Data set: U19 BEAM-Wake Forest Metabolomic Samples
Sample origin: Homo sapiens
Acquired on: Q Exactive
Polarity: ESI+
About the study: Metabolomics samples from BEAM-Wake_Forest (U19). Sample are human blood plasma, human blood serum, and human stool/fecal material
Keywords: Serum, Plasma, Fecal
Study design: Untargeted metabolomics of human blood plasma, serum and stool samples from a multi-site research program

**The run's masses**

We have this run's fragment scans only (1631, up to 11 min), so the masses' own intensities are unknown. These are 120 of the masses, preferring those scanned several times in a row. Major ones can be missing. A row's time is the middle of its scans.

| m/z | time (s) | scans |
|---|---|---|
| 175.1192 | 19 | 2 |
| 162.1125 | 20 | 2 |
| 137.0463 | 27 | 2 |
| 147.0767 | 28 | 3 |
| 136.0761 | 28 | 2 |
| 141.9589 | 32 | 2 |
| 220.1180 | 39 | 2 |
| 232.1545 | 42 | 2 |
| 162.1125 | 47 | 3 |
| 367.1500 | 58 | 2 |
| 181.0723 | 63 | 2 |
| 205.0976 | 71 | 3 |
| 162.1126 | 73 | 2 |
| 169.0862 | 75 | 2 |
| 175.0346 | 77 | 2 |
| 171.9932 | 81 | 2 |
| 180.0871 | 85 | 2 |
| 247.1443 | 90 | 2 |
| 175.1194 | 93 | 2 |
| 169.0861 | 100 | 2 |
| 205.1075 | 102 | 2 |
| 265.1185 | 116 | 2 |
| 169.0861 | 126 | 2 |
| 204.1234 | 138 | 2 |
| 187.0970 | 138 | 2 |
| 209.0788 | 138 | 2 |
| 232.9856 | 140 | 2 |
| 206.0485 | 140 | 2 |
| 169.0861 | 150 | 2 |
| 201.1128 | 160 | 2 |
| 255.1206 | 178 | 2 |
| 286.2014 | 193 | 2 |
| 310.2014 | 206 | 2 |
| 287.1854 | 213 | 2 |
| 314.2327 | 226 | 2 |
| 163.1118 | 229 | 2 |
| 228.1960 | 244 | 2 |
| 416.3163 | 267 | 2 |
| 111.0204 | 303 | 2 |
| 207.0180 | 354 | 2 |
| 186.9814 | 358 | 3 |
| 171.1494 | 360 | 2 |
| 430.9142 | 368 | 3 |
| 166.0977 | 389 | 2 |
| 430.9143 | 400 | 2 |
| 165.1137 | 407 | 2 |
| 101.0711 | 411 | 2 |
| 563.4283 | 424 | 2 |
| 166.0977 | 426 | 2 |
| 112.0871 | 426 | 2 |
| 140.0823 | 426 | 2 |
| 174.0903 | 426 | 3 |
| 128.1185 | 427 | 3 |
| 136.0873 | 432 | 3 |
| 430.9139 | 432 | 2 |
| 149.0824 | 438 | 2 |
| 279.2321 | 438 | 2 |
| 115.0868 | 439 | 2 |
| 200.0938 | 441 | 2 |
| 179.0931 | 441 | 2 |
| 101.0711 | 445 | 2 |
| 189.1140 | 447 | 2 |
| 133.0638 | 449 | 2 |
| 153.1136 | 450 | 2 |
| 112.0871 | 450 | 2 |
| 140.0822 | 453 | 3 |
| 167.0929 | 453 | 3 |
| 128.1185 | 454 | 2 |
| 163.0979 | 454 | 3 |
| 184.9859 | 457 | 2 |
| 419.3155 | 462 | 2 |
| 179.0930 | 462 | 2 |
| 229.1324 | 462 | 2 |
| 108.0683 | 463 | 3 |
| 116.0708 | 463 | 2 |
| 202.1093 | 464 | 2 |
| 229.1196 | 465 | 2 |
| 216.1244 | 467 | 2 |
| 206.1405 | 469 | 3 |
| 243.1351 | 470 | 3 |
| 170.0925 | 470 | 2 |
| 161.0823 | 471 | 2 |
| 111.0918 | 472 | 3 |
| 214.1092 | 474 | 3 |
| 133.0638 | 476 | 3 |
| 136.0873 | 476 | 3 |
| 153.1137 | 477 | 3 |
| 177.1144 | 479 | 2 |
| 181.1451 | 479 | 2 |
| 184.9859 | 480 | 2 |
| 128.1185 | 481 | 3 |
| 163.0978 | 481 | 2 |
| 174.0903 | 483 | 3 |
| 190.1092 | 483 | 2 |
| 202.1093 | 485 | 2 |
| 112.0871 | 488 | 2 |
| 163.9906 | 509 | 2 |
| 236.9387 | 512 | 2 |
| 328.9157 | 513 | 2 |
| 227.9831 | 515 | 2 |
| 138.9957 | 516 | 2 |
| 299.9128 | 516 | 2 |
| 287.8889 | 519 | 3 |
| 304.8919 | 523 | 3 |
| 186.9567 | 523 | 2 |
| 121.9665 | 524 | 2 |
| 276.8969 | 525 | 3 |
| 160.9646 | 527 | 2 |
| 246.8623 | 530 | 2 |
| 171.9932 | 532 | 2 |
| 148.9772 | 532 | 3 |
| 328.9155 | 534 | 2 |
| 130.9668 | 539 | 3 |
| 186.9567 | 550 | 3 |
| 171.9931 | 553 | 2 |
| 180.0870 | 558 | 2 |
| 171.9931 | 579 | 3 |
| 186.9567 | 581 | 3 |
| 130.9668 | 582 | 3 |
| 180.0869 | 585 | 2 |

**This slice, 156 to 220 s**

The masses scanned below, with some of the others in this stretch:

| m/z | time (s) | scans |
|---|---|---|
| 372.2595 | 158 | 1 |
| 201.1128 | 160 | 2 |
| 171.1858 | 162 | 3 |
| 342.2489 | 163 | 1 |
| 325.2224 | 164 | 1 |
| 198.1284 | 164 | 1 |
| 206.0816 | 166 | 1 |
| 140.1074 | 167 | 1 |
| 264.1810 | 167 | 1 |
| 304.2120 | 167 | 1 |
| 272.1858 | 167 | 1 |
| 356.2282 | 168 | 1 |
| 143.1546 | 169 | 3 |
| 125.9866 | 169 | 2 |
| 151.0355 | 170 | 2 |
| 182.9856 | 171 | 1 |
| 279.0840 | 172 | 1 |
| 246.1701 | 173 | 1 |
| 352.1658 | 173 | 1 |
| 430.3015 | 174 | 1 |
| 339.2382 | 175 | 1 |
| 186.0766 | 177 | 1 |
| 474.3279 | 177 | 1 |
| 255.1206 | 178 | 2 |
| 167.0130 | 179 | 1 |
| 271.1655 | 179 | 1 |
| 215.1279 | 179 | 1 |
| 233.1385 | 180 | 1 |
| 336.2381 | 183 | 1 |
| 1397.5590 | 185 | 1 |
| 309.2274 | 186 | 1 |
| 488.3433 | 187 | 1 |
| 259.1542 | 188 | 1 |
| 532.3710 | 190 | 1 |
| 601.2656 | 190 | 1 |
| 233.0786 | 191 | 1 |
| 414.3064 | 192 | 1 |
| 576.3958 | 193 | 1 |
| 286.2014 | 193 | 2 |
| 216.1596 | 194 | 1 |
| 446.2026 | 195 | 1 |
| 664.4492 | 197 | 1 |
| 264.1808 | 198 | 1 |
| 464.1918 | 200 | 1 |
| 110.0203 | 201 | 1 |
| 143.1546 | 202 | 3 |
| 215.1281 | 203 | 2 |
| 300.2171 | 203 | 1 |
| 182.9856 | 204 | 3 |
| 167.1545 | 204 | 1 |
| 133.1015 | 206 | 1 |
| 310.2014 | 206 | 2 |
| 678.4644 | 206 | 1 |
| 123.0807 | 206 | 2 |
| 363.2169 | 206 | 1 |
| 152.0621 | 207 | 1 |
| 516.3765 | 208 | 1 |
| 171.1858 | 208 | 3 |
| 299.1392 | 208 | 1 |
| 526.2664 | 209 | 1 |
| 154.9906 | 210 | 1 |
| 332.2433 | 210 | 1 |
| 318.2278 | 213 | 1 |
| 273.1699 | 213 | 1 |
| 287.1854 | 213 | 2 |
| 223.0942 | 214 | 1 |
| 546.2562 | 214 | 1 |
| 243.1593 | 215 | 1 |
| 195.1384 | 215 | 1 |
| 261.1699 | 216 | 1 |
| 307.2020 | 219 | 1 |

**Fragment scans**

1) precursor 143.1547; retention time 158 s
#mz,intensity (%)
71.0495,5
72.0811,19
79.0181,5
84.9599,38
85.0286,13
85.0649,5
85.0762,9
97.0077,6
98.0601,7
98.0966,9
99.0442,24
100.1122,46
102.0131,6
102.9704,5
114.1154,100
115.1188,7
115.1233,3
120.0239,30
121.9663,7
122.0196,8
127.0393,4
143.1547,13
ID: Ion C8H19N2+, likely [M+H]+ of C8H18N2; structure open. Estimated probability 0.84.
Assigned peaks: 72.0811 C4H10N+ loss of C4H9N; 85.0762 C4H9N2+ loss of C4H10; 98.0966 C6H12N+ loss of C2H7N; 100.1122 C6H14N+ loss of C2H5N; 143.1547 C8H19N2+ precursor

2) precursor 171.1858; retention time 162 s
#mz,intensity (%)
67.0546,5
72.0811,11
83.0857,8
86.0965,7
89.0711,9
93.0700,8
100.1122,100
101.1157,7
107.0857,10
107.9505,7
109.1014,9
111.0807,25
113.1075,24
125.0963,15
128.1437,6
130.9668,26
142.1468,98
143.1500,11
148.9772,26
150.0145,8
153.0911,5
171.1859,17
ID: Ion C10H23N2+, likely [M+H]+ of C10H22N2; structure open. Estimated probability 0.86.
Candidates for C10H22N2 [M+H]+, with the chance of each: 0.17 N,N,N',N'-tetraethylethene-1,2-diamine, CCN(C=CN(CC)CC)CC; 0.83 not listed
Assigned peaks: 67.0546 C5H7+; 72.0811 C4H10N+ loss of C6H13N; 83.0857 C6H11+ loss of C4H12N2; 86.0965 C5H12N+ loss of C5H11N; 93.0700 C7H9+; 100.1122 C6H14N+ loss of C4H9N; 113.1075 C6H13N2+ loss of C4H10; 128.1437 C8H18N+ loss of C2H5N; 171.1859 C10H23N2+ precursor

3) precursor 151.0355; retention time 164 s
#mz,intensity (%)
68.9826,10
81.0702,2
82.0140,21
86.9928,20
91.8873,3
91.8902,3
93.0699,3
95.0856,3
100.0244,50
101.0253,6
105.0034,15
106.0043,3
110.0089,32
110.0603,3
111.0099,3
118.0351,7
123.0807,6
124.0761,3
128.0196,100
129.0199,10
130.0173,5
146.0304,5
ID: Likely magnesium adduct ion: MgC5H7N2O2+. Estimated probability 0.79.

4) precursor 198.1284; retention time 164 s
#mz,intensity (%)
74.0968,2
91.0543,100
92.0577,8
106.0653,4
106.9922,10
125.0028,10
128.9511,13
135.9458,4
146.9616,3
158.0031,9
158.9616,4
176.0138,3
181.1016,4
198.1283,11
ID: Best ion formula, uncertain: C14H16N+. Estimated probability 0.78.
Assigned peaks: 91.0543 C7H7+; 106.0653 C7H8N+ loss of C7H8; 181.1016 C14H13+ loss of NH3; 198.1283 C14H16N+ precursor

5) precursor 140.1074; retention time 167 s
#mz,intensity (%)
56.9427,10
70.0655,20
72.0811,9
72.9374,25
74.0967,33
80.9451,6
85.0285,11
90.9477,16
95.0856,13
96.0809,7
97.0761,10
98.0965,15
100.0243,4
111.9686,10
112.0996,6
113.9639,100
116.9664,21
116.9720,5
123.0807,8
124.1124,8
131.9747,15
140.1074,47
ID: Best ion formula, uncertain: C8H14NO+.

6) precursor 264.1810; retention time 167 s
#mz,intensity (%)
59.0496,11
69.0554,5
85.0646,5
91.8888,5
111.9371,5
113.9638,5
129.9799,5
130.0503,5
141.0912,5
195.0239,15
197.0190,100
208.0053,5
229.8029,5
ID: The ion is C12H26NO5+. A better scan would help confirm this. Much of the strong signal is not assigned to this ion.

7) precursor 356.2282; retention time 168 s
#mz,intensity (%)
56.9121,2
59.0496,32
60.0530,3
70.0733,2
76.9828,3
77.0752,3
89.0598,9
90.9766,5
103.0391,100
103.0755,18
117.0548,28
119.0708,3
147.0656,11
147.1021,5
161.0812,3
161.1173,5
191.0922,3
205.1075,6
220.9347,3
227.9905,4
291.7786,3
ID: Tentatively CCOC(=O)COCCOCCOCCOCCOCCOC or a related isomer (C15H30O8, [M+NH4]+). Estimated probability 0.51. Class: Carboxylic acids and derivatives.
Candidates for C15H30O8 [M+NH4]+, with the chance of each: 0.06 CCOCCOCCOCCOCCOCCOCC(=O)OC; 0.06 CCOC(=O)COCCOCCOCCOCCOCCOC; 0.88 not listed
Assigned peaks: 59.0496 C3H7O+; 89.0598 C4H9O2+; 103.0391 C4H7O3+; 103.0755 C5H11O2+; 117.0548 C5H9O3+; 147.0656 C6H11O4+; 147.1021 C7H15O3+; 161.1173 C8H17O3+

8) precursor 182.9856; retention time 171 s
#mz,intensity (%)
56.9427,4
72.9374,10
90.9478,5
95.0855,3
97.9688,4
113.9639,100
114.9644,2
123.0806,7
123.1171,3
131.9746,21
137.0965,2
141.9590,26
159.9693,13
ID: Reads as inorganic or metal-containing ion. Estimated probability 0.80.

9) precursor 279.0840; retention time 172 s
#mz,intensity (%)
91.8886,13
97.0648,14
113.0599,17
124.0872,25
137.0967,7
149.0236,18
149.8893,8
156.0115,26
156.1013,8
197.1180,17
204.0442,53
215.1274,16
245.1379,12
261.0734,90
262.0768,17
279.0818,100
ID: Best ion formula, uncertain: C12H16NaO6+.

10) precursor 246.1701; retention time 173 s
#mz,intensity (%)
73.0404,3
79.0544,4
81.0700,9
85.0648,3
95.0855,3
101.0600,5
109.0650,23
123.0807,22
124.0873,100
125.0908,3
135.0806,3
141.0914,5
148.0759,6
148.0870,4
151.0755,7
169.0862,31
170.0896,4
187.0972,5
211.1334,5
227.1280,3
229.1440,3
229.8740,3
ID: Ion C12H24NO4+, likely [M+NH4]+ of C12H20O4; structure open.

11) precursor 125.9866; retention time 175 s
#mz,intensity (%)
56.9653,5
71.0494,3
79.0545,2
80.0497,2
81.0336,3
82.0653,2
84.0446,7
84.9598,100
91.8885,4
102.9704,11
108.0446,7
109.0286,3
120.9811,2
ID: Likely calcium adduct ion: CaC3H4NO2+. Estimated probability 0.65.

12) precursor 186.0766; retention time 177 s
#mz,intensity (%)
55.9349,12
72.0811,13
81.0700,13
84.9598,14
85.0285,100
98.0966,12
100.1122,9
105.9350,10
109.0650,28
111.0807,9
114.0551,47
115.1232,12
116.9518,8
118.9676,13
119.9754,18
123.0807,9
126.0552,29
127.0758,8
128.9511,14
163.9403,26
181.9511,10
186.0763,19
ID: Best ion formula, uncertain: C8H12NO4+. The call may need more than this one scan. Estimated probability 0.65.
Assigned peaks: 72.0811 C4H10N+; 81.0700 C6H9+; 85.0285 C4H5O2+; 98.0966 C6H12N+ loss of C2O4; 109.0650 C7H9O+ loss of CH3NO3; 111.0807 C7H11O+ loss of CHNO3; 114.0551 C5H8NO2+ loss of C3H4O2; 126.0552 C6H8NO2+ loss of C2H4O2; 127.0758 C7H11O2+ loss of CHNO2; 186.0763 C8H12NO4+ precursor

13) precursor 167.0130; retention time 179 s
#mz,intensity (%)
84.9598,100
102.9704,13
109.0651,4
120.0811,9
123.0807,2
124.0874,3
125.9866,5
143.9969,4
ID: Likely calcium adduct ion: CaC5H7N2O2+. Estimated probability 0.86.

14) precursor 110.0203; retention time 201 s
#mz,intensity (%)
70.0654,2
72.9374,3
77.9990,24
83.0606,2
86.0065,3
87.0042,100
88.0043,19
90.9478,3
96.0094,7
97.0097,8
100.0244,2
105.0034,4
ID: Reads as inorganic or metal-containing ion. Estimated probability 0.91.

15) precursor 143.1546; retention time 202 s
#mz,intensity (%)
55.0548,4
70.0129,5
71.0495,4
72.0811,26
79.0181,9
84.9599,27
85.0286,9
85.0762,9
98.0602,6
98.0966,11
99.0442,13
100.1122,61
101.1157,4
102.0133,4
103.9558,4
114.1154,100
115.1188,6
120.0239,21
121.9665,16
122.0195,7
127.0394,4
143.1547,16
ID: Ion C8H19N2+, likely [M+H]+ of C8H18N2; structure open. Estimated probability 0.84.
Assigned peaks: 55.0548 C4H7+ loss of C4H12N2; 72.0811 C4H10N+ loss of C4H9N; 85.0762 C4H9N2+ loss of C4H10; 98.0966 C6H12N+ loss of C2H7N; 100.1122 C6H14N+ loss of C2H5N; 143.1547 C8H19N2+ precursor

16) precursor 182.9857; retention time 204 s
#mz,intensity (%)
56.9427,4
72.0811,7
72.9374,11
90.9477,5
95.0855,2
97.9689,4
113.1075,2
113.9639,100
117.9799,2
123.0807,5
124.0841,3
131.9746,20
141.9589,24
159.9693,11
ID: Reads as inorganic or metal-containing ion. Estimated probability 0.80.

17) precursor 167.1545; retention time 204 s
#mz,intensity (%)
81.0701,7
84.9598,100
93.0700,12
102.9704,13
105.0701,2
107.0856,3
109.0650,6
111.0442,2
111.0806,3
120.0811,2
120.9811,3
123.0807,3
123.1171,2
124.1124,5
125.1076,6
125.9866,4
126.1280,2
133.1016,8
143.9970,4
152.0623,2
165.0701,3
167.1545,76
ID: Best ion formula, uncertain: C10H19N2+. The call may need more than this one scan. Much of the strong signal is not assigned to this ion.

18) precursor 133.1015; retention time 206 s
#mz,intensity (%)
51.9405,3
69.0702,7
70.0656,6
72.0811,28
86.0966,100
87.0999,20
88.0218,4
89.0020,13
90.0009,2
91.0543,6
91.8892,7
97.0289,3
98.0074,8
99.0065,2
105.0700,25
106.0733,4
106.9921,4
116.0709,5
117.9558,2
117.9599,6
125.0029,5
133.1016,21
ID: Neutral losses: C2H4 to 105.0700. Small ions: 105.0700 C8H9+, 91.0543 C7H7+.

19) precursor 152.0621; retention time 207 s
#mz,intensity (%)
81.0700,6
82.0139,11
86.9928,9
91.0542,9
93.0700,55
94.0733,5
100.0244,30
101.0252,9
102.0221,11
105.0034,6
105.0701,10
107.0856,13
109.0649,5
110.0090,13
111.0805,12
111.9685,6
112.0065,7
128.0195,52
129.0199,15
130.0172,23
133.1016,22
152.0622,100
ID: Unassigned.

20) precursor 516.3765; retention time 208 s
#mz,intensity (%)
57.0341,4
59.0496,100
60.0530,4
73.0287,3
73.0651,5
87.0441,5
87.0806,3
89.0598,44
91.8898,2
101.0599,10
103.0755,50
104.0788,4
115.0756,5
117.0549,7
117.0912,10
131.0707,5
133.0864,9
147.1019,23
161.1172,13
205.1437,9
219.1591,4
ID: Small ions: 161.1172 C8H17O3+, 147.1019 C7H15O3+, 133.0864 C6H13O3+, 131.0707 C6H11O3+, 117.0912 C6H13O2+, 117.0549 C5H9O3+, 103.0755 C5H11O2+, 101.0599 C5H9O2+, 89.0598 C4H9O2+, 87.0441 C4H7O2+, 73.0651 C4H9O+, 59.0496 C3H7O+.

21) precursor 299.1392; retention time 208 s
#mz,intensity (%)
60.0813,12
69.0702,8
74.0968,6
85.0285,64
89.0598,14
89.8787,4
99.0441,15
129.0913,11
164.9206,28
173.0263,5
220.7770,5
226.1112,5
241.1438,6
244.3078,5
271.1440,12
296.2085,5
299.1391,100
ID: Best ion formula, uncertain: C17H19N2O3+. A better scan would help confirm this. Estimated probability 0.69.
Assigned peaks: 60.0813 C3H10N+; 69.0702 C5H9+; 74.0968 C4H12N+; 85.0285 C4H5O2+; 99.0441 C5H7O2+; 129.0913 C7H13O2+; 271.1440 C16H19N2O2+ loss of CO; 299.1391 C17H19N2O3+ precursor

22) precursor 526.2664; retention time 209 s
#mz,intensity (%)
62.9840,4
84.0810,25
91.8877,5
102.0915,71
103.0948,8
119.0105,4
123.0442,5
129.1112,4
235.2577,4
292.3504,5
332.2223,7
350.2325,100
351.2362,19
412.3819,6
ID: Small ions: 102.0915 C5H12NO+, 84.0810 C5H10N+.

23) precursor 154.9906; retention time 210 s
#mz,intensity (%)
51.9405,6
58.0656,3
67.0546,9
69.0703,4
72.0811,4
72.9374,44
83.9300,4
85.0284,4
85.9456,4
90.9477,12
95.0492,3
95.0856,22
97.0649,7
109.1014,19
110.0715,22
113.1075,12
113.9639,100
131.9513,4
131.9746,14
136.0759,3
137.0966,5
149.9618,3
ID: Likely iron adduct ion: FeC4H7N2O+. Estimated probability 0.96.

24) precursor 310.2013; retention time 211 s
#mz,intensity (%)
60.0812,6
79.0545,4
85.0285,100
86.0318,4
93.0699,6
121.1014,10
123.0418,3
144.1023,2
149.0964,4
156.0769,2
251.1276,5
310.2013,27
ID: Fragments are those of a acylcarnitine. Mass fits CAR 10:3, C17H27NO4, as [M+H]+. The chain is known only by its carbons and double bonds.
Assigned peaks: 60.0812 C3H10N+; 79.0545 C6H7+; 85.0285 C4H5O2+; 93.0699 C7H9+; 121.1014 C9H13+; 251.1276 C14H19O4+ loss of C3H9N; 310.2013 C17H28NO4+ precursor

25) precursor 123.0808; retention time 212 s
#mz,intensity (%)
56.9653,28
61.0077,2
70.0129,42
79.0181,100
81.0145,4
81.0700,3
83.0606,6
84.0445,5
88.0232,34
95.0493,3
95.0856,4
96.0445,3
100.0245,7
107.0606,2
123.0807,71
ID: Ion C8H11O+, likely [M+H]+ of C8H10O; structure open.

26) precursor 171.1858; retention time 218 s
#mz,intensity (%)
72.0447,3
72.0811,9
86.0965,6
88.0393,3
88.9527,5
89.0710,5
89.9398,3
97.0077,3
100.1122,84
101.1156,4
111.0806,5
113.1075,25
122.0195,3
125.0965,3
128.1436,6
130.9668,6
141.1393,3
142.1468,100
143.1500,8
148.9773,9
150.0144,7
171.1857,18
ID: Ion C10H23N2+, likely [M+H]+ of C10H22N2; structure open. Estimated probability 0.88.
Candidates for C10H22N2 [M+H]+, with the chance of each: 0.17 N,N,N',N'-tetraethylethene-1,2-diamine, CCN(C=CN(CC)CC)CC; 0.83 not listed
Assigned peaks: 72.0811 C4H10N+ loss of C6H13N; 86.0965 C5H12N+ loss of C5H11N; 100.1122 C6H14N+ loss of C4H9N; 113.1075 C6H13N2+ loss of C4H10; 128.1436 C8H18N+ loss of C2H5N; 171.1857 C10H23N2+ precursor

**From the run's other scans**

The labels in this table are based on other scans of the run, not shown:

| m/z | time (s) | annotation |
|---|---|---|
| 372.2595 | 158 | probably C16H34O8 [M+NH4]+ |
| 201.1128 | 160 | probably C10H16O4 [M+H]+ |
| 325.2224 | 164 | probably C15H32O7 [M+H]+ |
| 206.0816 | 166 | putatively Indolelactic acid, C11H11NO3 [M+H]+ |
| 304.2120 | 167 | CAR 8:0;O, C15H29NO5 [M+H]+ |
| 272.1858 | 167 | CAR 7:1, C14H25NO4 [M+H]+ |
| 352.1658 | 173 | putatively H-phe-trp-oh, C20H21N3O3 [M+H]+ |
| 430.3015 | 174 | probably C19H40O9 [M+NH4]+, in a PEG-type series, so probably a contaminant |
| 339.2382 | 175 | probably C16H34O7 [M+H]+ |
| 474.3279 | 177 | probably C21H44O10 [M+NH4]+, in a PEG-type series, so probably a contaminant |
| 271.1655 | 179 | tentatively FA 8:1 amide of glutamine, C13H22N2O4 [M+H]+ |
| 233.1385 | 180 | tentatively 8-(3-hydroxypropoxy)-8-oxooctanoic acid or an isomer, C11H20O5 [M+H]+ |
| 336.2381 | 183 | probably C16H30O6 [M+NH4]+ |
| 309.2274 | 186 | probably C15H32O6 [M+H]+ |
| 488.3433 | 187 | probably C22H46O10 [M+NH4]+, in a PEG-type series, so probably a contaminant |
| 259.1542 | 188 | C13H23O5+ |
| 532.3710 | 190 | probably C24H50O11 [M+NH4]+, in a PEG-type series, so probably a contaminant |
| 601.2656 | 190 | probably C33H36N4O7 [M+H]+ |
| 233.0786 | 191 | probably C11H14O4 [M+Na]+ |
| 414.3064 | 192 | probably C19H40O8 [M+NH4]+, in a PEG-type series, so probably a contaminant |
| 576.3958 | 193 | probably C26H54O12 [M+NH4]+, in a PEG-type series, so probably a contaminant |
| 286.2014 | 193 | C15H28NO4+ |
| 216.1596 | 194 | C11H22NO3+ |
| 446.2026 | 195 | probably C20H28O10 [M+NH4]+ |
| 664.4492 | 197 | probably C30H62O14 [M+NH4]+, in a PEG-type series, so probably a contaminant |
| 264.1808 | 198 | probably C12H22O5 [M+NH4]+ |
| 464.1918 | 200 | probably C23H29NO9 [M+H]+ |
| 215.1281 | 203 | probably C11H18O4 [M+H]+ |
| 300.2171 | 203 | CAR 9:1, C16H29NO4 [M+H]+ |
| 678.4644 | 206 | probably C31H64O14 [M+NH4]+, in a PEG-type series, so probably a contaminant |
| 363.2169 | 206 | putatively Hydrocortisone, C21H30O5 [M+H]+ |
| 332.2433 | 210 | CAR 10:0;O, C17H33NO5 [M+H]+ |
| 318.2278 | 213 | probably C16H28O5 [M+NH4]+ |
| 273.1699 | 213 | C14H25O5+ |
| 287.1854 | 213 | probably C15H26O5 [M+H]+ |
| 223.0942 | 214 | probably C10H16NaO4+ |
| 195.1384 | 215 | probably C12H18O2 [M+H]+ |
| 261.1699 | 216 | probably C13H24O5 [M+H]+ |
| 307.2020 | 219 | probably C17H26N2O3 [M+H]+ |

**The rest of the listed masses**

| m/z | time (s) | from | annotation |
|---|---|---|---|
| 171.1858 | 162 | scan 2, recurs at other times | probably C10H22N2 [M+H]+ (perhaps background, or a peak's tail) |
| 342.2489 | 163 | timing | probably [M+NH4]+ of the molecule that gives 325.2224 (C15H32O7) |
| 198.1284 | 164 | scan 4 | tentatively C14H16N+ |
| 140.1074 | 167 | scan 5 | tentatively C8H14NO+ |
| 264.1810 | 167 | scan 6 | probably C12H26NO5+ (the spectrum may be mixed) |
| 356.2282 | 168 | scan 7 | tentatively CCOC(=O)COCCOCCOCCOCCOCCOC or an isomer, C15H30O8 [M+NH4]+, usually a lab contaminant |
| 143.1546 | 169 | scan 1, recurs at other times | probably C8H18N2 [M+H]+ (perhaps background, or a peak's tail) |
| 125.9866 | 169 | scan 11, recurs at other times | probably a calcium adduct ion (perhaps background, or a peak's tail) |
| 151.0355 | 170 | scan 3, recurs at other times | probably a magnesium adduct ion (perhaps background, or a peak's tail) |
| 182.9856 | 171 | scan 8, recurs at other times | probably an inorganic or metal-containing ion (perhaps background, or a peak's tail) |
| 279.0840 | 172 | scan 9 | tentatively C12H16NaO6+ |
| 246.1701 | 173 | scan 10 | probably C12H20O4 [M+NH4]+ |
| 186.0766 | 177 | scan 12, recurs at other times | tentatively C8H12NO4+ (perhaps background, or a peak's tail) |
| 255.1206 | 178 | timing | probably [M+Na]+ of the molecule that gives 233.1385 (tentatively 8-(3-hydroxypropoxy)-8-oxooctanoic acid or an isomer) |
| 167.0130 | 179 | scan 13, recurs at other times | probably a calcium adduct ion (perhaps background, or a peak's tail) |
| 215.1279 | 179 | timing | probably [M+H-H2O]+ of the molecule that gives 233.1385 (tentatively 8-(3-hydroxypropoxy)-8-oxooctanoic acid or an isomer) |
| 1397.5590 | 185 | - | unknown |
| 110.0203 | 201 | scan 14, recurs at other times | probably an inorganic or metal-containing ion (perhaps background, or a peak's tail) |
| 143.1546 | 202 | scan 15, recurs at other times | probably C8H18N2 [M+H]+ (perhaps background, or a peak's tail) |
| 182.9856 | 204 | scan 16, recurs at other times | probably an inorganic or metal-containing ion (perhaps background, or a peak's tail) |
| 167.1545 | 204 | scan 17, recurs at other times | tentatively C10H19N2+ (the spectrum may be mixed) (perhaps background, or a peak's tail) |
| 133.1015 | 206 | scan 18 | unknown |
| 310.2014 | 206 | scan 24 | CAR 10:3, C17H27NO4 [M+H]+ |
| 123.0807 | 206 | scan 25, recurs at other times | probably C8H10O [M+H]+ (perhaps background, or a peak's tail) |
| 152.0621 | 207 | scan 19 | unknown |
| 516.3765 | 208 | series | likely a PEG-type polymer or detergent, one of a series 44.026 Da apart in neutral mass |
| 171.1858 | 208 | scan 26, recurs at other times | probably C10H22N2 [M+H]+ (perhaps background, or a peak's tail) |
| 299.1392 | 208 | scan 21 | tentatively C17H19N2O3+ |
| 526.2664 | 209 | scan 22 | unknown |
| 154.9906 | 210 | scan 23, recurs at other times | probably an iron adduct ion (perhaps background, or a peak's tail) |
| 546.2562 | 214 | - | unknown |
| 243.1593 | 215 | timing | probably [M+H-H2O]+ of the molecule that gives 261.1699 (C13H24O5) |

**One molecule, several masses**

- At 164 s, 2 masses probably come from one molecule, C15H32O7: 325.2224 [M+H]+ and 342.2489 [M+NH4]+.
- At 180 s, 3 masses probably come from one molecule, tentatively 8-(3-hydroxypropoxy)-8-oxooctanoic acid or an isomer (C11H20O5): 233.1385 [M+H]+, 255.1206 [M+Na]+ and 215.1279 [M+H-H2O]+.
- At 216 s, 2 masses probably come from one molecule, C13H24O5: 261.1699 [M+H]+ and 243.1593 [M+H-H2O]+.